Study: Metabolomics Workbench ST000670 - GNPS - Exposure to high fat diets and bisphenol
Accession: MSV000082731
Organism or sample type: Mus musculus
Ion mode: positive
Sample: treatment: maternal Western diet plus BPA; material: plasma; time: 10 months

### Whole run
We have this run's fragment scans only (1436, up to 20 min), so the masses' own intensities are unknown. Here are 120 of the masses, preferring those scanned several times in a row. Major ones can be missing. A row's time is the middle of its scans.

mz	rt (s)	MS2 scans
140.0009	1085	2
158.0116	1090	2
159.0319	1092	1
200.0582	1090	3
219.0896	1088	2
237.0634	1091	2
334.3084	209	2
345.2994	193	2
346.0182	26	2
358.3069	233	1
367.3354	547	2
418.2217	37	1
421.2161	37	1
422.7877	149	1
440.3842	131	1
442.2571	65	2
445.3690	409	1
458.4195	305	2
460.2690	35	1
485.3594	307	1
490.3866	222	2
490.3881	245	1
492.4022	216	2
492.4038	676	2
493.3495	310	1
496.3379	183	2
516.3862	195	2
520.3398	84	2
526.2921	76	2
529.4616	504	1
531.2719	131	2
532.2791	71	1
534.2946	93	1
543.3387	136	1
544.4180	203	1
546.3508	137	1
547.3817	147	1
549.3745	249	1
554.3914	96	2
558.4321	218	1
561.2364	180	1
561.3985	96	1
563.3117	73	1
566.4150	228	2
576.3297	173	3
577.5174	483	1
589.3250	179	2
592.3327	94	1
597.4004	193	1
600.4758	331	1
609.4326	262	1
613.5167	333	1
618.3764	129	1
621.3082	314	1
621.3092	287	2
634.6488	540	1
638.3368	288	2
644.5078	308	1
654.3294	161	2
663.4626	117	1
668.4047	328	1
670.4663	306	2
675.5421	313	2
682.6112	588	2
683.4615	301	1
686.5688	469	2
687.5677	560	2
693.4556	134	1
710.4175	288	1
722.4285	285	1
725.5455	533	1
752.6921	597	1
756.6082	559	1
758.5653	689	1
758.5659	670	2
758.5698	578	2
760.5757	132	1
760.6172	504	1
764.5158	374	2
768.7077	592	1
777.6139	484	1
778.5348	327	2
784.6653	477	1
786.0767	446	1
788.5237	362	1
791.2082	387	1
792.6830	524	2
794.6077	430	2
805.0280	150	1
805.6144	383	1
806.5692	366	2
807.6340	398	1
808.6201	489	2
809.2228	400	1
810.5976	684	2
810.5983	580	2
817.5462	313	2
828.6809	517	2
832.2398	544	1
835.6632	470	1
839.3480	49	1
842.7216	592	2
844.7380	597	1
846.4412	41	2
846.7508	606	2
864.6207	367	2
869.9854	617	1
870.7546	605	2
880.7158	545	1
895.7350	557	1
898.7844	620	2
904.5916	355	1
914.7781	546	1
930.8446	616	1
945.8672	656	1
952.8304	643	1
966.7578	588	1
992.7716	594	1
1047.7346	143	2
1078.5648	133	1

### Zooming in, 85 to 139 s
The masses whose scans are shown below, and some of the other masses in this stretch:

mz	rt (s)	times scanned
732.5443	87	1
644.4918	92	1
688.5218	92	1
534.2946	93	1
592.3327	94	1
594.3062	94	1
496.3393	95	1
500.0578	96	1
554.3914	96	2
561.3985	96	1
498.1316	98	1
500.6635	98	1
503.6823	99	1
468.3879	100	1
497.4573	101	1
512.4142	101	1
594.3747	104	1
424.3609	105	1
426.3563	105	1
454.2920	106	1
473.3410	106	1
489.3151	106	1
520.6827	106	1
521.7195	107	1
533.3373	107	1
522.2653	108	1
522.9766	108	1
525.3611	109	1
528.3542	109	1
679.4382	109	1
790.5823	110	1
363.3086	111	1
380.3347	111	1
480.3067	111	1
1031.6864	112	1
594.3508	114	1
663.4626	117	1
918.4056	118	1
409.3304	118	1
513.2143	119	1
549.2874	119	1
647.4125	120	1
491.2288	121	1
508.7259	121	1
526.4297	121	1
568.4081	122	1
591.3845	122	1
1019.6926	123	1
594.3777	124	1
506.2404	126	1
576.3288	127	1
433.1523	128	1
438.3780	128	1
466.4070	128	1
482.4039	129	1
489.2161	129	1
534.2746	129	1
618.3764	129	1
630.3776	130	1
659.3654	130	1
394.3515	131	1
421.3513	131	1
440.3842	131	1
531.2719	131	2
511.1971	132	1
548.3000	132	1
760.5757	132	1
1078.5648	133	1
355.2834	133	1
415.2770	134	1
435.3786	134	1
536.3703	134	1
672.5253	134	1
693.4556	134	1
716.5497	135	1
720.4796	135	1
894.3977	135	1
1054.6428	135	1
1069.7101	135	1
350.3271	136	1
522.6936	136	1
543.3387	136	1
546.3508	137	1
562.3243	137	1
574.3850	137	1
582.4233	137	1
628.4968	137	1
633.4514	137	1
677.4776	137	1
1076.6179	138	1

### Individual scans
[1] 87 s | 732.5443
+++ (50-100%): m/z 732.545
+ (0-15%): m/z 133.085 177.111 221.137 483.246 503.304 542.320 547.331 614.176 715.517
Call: Ion formula probably C36H78NO13+.

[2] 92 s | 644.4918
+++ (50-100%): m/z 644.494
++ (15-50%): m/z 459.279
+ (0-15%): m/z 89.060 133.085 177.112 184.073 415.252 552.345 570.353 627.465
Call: Ion C32H70NO11+, likely [M+NH4]+ of C32H66O11; structure open. Likely class: Organooxygen compounds.
Annotated peaks: 644.494 = C32H70NO11+ precursor; 627.465 = C32H67O11+ (NH3 lost); 459.279 = C20H43O11+; 415.252 = C18H39O10+; 177.112 = C8H17O4+; 133.085 = C6H13O3+; 89.060 = C4H9O2+
Candidates for C32H66O11 [M+NH4]+, with the chance of each: CCCCCCCCCCCCOCCOCCOCCOCCOCCOCCOCCOCCOCCOCCO 0.30; CCCCCCCCCCC(C)OCCOCCOCCOCCOCCOCCOCCOCCOCCOCCO (in silico) 0.03; CC(C)CC(C)CC(CC(C)C)OCCOCCOCCOCCOCCOCCOCCOCCOCCOCCO 0.03; none of these 0.64

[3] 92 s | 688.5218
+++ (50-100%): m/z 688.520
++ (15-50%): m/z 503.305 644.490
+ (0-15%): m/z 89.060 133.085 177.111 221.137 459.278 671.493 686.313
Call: Losses from the precursor: NH3 to 671.493. Small ions: 89.060 C4H9O2+. No formula scored well. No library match.

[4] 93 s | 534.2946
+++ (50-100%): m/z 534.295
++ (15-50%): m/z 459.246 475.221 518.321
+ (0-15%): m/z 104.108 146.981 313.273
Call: Ion formula probably C24H50KNO7P+. A better scan would help confirm this.

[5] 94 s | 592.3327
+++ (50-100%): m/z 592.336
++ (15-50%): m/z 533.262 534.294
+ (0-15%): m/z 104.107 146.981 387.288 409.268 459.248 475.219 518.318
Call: Tentatively the lipid LPC 22:5 (C30H52NO7P, [M+Na]+).
Annotated peaks: 592.336 = C30H52NNaO7P+ precursor; 534.294 = C27H46NNaO6P+ (C3H6O lost); 533.262 = C27H43NaO7P+ (C3H9N lost); 475.219 = C24H37NaO6P+; 146.981 = C2H5NaO4P+; 104.107 = C5H14NO+

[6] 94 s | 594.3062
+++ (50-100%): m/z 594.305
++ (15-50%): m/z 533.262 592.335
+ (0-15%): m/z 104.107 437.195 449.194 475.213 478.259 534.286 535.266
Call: Losses from the precursor: C2H4O2 to 534.286. Small ions: 104.107 C5H14NO+. No formula scored well. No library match.

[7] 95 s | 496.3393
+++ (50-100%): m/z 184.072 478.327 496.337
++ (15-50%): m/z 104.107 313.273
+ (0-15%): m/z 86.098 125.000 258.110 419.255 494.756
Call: Level 3: LPC 16:0 | C24H50NO7P | [M+H]+.
Annotated peaks: 496.337 = C24H51NO7P+ precursor; 478.327 = C24H49NO6P+ (H2O lost); 419.255 = C21H40O6P+; 313.273 = C19H37O3+; 258.110 = C8H21NO6P+; 184.072 = C5H15NO4P+; 125.000 = C2H6O4P+; 104.107 = C5H14NO+

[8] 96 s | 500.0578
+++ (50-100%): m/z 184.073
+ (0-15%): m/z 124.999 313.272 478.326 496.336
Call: No formula scored well. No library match.

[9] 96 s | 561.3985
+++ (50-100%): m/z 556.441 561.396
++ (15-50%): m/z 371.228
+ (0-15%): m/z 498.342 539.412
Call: Ion formula probably C28H58NaO9+.

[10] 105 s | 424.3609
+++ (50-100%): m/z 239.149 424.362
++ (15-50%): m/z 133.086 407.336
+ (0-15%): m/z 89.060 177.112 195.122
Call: [M+NH4]+ of C22H46O6; probably Laureth-5, CCCCCCCCCCCCOCCOCCOCCOCCOCCO or a near isomer. Likely class: Organooxygen compounds.
Annotated peaks: 424.362 = C22H50NO6+ precursor; 407.336 = C22H47O6+ (NH3 lost); 239.149 = C10H23O6+

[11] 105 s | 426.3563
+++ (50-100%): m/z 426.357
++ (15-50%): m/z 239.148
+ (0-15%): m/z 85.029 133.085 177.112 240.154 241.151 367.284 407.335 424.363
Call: Ion formula probably C25H48NO4+.

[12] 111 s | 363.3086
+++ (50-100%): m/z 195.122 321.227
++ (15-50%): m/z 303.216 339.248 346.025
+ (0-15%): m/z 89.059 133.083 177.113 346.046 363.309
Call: Ion formula probably C20H43O5+. This ion alone may not settle the call. Much of the strong signal is not assigned to this ion.

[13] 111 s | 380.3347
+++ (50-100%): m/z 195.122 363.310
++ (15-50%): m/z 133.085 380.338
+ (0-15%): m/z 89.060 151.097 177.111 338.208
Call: [M+NH4]+ of C20H42O5; probably 3,6,9,12-Tetraoxatetracosan-1-ol, CCCCCCCCCCCCOCCOCCOCCOCCO or a near isomer. Likely class: Organooxygen compounds.
Annotated peaks: 380.338 = C20H46NO5+ precursor; 363.310 = C20H43O5+ (NH3 lost); 195.122 = C8H19O5+

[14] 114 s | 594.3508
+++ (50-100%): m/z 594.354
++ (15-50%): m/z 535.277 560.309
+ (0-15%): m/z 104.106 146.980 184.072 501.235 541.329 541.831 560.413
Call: Tentatively the lipid LPC 22:4 (C30H54NO7P, [M+Na]+). This ion alone may not settle the call.
Annotated peaks: 594.354 = C30H54NNaO7P+ precursor; 541.329 = C29H50O7P+ (CH4NNa lost); 535.277 = C27H45NaO7P+ (C3H9N lost); 104.106 = C5H14NO+

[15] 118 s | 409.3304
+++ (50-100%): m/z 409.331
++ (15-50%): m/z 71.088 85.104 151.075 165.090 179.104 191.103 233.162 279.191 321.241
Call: Ion formula probably C25H45O4+. A better scan would help confirm this.

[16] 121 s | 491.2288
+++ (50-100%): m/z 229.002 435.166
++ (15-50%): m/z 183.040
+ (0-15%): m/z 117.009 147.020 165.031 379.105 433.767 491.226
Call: Ion formula probably C23H41O7P2+.

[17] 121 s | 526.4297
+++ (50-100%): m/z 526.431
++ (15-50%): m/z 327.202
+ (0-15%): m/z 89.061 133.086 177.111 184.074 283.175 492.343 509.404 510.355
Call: Ion C27H60NO8+, likely [M+NH4]+ of C27H56O8; structure open. Likely class: Organooxygen compounds.
Annotated peaks: 526.431 = C27H60NO8+ precursor; 509.404 = C27H57O8+ (NH3 lost); 327.202 = C14H31O8+

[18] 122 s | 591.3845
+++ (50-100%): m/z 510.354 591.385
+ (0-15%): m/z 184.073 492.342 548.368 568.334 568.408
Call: Ranked ion formulas (unconfirmed): C29H55N2O10+ 0.14. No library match.

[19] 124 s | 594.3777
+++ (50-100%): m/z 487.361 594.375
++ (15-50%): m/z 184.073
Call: Ion formula probably C29H57NO9P+.

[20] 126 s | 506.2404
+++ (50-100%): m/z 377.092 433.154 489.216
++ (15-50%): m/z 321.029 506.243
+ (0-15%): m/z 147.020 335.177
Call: Ion C23H42NO7P2+, likely [M+NH4]+ of C23H38O7P2; structure open.
Annotated peaks: 506.243 = C23H42NO7P2+ precursor; 489.216 = C23H39O7P2+ (NH3 lost); 433.154 = C19H31O7P2+ (C4H11N lost); 377.092 = C15H23O7P2+; 321.029 = C11H15O7P2+; 147.020 = C5H8O3P+
Candidates for C23H38O7P2 [M+NH4]+, with the chance of each: CC(C)(C)c1cc(C(C)(C)C)c(OP2OCC3(CO2)COP(=O)(O)OC3)c(C(C)(C)C)c1 (in silico) 0.18; none of these 0.82

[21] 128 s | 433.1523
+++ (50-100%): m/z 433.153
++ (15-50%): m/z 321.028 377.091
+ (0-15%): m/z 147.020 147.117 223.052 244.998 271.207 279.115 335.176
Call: Losses from the precursor: H3PO4 to 335.176. Small ions: 147.117 C11H15+. No formula scored well. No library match.

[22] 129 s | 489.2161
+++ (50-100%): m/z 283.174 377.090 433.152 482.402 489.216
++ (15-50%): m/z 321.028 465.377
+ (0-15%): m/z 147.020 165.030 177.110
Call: Ion formula probably C23H39O7P2+. This ion alone may not settle the call.
Annotated peaks: 489.216 = C23H39O7P2+ precursor; 433.152 = C19H31O7P2+ (C4H8 lost); 377.090 = C15H23O7P2+; 321.028 = C11H15O7P2+; 165.030 = C5H10O4P+; 147.020 = C5H8O3P+

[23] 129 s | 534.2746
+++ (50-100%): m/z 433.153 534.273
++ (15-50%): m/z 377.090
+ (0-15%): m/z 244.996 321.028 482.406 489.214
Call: Losses from the precursor: C2H7N to 489.214. Ranked ion formulas (unconfirmed): C25H46NO7P2+ 0.34. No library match.

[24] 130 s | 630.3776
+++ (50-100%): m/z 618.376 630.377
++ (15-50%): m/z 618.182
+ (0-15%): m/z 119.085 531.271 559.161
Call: Ranked ion formulas (unconfirmed): C39H52NO6+ 0.30. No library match.

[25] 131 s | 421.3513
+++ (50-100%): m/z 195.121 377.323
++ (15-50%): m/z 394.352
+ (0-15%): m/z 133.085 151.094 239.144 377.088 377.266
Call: Ion formula probably C23H49O6+. This ion alone may not settle the call.

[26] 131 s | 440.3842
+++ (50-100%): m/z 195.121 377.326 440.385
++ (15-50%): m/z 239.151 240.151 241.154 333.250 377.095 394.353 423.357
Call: Losses from the precursor: NH3 to 423.357. No formula scored well. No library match.

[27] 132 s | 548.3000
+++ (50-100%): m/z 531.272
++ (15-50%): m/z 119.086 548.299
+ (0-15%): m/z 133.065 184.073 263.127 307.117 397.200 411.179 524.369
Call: Ion C33H42NO6+, likely [M+NH4]+ of C33H38O6; structure open.
Annotated peaks: 548.299 = C33H42NO6+ precursor; 531.272 = C33H39O6+ (NH3 lost); 411.179 = C24H27O6+; 397.200 = C24H29O5+; 307.117 = C16H19O6+; 263.127 = C15H19O4+; 133.065 = C9H9O+; 119.086 = C9H11+

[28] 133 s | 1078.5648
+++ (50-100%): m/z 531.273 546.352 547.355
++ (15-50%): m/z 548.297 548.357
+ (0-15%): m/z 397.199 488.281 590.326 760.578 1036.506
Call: Comes out with scan 27, and together they fit one molecule, C33H38O6, as [M+NH4]+ there and [2M+NH4]+ here. So this ion is probably C66H80NO12+.

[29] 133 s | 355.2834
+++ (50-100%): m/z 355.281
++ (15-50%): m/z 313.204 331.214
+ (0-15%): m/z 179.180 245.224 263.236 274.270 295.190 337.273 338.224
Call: Ion formula probably C19H40NaO4+. This ion alone may not settle the call.

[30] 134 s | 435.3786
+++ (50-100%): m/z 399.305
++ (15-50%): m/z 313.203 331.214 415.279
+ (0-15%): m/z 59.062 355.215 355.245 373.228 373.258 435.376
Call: The ion is C23H51N2O5+. This ion alone may not settle the call. Much of the strong signal is not assigned to this ion.

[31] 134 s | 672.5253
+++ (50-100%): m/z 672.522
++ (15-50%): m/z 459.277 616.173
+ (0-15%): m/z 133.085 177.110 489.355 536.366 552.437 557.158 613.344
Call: Ion C34H74NO11+, likely [M+NH4]+ of C34H70O11; structure open.

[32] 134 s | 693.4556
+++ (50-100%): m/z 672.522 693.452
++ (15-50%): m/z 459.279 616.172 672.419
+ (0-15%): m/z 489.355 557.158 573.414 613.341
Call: Appears at about the same time as scan 31, and the two masses fit one molecule, C34H70O11, as [M+NH4]+ there and [M+K]+ here. The ion is then C34H70KO11+.

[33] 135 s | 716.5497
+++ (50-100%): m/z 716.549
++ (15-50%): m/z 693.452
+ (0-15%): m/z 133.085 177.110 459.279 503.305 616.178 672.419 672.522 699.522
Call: Ion C36H78NO12+, likely [M+NH4]+ of C36H74O12; structure open.

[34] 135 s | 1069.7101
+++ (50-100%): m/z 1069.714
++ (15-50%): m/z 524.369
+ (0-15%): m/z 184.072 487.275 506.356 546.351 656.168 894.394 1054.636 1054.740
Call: The ion is C52H108N2NaO14P2+. This ion alone may not settle the call.

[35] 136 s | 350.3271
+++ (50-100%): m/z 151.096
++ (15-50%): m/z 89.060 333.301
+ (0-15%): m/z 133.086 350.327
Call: Tentatively 2-[2-(2-tridecoxyethoxy)ethoxy]ethanol, CCCCCCCCCCCCCOCCOCCOCCO or a related isomer (C19H40O4, [M+NH4]+). Likely class: Organooxygen compounds.
Annotated peaks: 350.327 = C19H44NO4+ precursor; 151.096 = C6H15O4+

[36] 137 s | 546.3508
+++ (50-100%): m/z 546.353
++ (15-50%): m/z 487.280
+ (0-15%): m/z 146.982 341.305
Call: Likely the lipid LPC 18:0 (C26H54NO7P, [M+Na]+).
Annotated peaks: 546.353 = C26H54NNaO7P+ precursor; 487.280 = C23H45NaO7P+ (C3H9N lost); 341.305 = C21H41O3+; 146.982 = C2H5NaO4P+

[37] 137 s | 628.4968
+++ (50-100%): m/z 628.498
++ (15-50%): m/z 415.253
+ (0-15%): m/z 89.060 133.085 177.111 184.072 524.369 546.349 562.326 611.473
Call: Tentatively CCCCCCCCCCCCCCOCCOCCOCCOCCOCCOCCOCCOCCOCCO or a related isomer (C32H66O10, [M+NH4]+).
Annotated peaks: 628.498 = C32H70NO10+ precursor; 611.473 = C32H67O10+ (NH3 lost); 415.253 = C18H39O10+; 177.111 = C8H17O4+; 133.085 = C6H13O3+; 89.060 = C4H9O2+
Candidates for C32H66O10 [M+NH4]+, with the chance of each: CCCCCCCCCCCCCCOCCOCCOCCOCCOCCOCCOCCOCCOCCO 0.44; CCCCCCCCCCCCC(C)OCCOCCOCCOCCOCCOCCOCCOCCOCCO (in silico) 0.03; none of these 0.53

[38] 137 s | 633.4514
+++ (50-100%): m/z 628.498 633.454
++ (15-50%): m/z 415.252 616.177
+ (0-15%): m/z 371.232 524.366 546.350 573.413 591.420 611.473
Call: Comes out with scan 37, and together they fit one molecule, C32H66O10, as [M+NH4]+ there and [M+Na]+ here. So this ion is probably C32H66NaO10+.

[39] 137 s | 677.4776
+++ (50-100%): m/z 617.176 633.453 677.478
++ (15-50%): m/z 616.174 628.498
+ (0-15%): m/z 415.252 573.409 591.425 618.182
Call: Ion formula probably C34H70NaO11+. This ion alone may not settle the call.

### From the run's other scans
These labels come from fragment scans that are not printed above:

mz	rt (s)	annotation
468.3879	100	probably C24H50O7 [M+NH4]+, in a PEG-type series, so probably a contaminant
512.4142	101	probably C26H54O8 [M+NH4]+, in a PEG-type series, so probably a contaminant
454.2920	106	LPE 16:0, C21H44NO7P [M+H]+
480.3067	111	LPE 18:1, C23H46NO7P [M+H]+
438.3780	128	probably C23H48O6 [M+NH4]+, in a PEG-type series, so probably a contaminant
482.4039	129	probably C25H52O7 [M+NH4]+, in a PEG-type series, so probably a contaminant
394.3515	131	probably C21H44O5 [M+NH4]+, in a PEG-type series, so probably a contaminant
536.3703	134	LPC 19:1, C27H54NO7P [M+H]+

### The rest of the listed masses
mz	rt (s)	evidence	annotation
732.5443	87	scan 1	tentatively C36H78NO13+
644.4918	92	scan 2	probably C32H66O11 [M+NH4]+
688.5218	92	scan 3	unassigned
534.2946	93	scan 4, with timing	probably [M+K]+ of the molecule that gives 496.3393 (LPC 16:0)
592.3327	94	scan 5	tentatively LPC 22:5, C30H52NO7P [M+Na]+
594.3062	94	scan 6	unassigned
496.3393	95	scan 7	LPC 16:0, C24H50NO7P [M+H]+
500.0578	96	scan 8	unassigned
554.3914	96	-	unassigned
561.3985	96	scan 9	tentatively C28H58NaO9+
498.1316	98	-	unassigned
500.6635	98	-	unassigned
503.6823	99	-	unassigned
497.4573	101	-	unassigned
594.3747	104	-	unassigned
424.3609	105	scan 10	likely Laureth-5 or an isomer, C22H46O6 [M+NH4]+, usually a lab contaminant
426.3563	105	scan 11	tentatively C25H48NO4+
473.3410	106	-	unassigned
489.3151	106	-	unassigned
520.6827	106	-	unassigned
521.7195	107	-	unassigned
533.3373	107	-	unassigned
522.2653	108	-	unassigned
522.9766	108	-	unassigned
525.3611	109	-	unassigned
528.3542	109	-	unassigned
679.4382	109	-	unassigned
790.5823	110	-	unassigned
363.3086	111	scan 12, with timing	probably [M+H]+ of the molecule that gives 380.3347 (likely 3,6,9,12-Tetraoxatetracosan-1-ol or an isomer), usually a lab contaminant
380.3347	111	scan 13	likely 3,6,9,12-Tetraoxatetracosan-1-ol or an isomer, C20H42O5 [M+NH4]+, usually a lab contaminant
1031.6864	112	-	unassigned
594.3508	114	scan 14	tentatively LPC 22:4, C30H54NO7P [M+Na]+
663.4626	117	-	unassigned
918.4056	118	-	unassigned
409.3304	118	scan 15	tentatively C25H45O4+
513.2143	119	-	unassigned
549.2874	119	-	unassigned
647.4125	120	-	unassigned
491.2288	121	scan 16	tentatively C23H41O7P2+
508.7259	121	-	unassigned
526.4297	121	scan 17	probably C27H56O8 [M+NH4]+, in a PEG-type series, so probably a contaminant
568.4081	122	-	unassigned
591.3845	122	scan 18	unassigned
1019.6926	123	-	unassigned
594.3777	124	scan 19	tentatively C29H57NO9P+
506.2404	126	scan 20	probably C23H38O7P2 [M+NH4]+
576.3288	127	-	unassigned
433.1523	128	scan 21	unassigned
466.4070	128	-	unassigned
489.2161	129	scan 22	tentatively C23H39O7P2+
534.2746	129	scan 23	unassigned
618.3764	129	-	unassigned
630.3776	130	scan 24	unassigned
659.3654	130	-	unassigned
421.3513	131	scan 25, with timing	probably [M+H]+ of the molecule that gives 438.3780 (C23H48O6), in a PEG-type series, so probably a contaminant
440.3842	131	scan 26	unassigned
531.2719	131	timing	probably [M+H]+ of the molecule that gives 548.3000 (C33H38O6)
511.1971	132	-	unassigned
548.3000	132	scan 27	probably C33H38O6 [M+NH4]+
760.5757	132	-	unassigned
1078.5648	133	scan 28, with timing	probably [2M+NH4]+ of the molecule that gives 548.3000 (C33H38O6)
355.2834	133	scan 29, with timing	probably [M+Na]+ of the molecule that gives 350.3271 (tentatively 2-[2-(2-tridecoxyethoxy)ethoxy]ethanol or an isomer), usually a lab contaminant
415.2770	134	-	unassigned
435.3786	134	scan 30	probably C23H51N2O5+ (the spectrum may be mixed)
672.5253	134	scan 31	probably C34H70O11 [M+NH4]+
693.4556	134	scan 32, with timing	probably [M+K]+ of the molecule that gives 672.5253 (C34H70O11)
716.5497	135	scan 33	probably C36H74O12 [M+NH4]+
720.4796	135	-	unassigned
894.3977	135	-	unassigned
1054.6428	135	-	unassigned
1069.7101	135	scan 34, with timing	probably [2M+Na]+ of the molecule that gives 546.3508 (likely LPC 18:0)
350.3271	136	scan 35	tentatively 2-[2-(2-tridecoxyethoxy)ethoxy]ethanol or an isomer, C19H40O4 [M+NH4]+, usually a lab contaminant
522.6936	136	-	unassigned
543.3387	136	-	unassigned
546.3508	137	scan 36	likely LPC 18:0, C26H54NO7P [M+Na]+
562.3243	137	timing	probably [M+K]+ of the molecule that gives 546.3508 (likely LPC 18:0)
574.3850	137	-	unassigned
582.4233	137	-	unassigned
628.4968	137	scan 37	tentatively CCCCCCCCCCCCCCOCCOCCOCCOCCOCCOCCOCCOCCOCCO or an isomer, C32H66O10 [M+NH4]+, usually a lab contaminant
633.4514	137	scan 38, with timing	probably [M+Na]+ of the molecule that gives 628.4968 (tentatively CCCCCCCCCCCCCCOCCOCCOCCOCCOCCOCCOCCOCCOCCO or an isomer), usually a lab contaminant
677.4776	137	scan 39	tentatively C34H70NaO11+
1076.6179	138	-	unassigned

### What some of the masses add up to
- At 95 s, 2 masses probably come from one molecule, LPC 16:0 (C24H50NO7P): 496.3393 [M+H]+ and 534.2946 [M+K]+.
- At 111 s, 2 masses probably come from one molecule, likely 3,6,9,12-Tetraoxatetracosan-1-ol or an isomer (C20H42O5), usually a lab contaminant: 380.3347 [M+NH4]+ and 363.3086 [M+H]+.
- At 128 s, 2 masses probably come from one molecule, C23H48O6, in a PEG-type series, so probably a contaminant: 438.3780 [M+NH4]+ and 421.3513 [M+H]+.
- At 132 s, 3 masses probably come from one molecule, C33H38O6: 548.3000 [M+NH4]+, 531.2719 [M+H]+ and 1078.5648 [2M+NH4]+.
- At 134 s, 2 masses probably come from one molecule, C34H70O11: 672.5253 [M+NH4]+ and 693.4556 [M+K]+.
- At 136 s, 2 masses probably come from one molecule, tentatively 2-[2-(2-tridecoxyethoxy)ethoxy]ethanol or an isomer (C19H40O4), usually a lab contaminant: 350.3271 [M+NH4]+ and 355.2834 [M+Na]+.
- At 137 s, 3 masses probably come from one molecule, likely LPC 18:0 (C26H54NO7P): 546.3508 [M+Na]+, 562.3243 [M+K]+ and 1069.7101 [2M+Na]+.
- At 137 s, 2 masses probably come from one molecule, tentatively CCCCCCCCCCCCCCOCCOCCOCCOCCOCCOCCOCCOCCOCCO or an isomer (C32H66O10), usually a lab contaminant: 628.4968 [M+NH4]+ and 633.4514 [M+Na]+.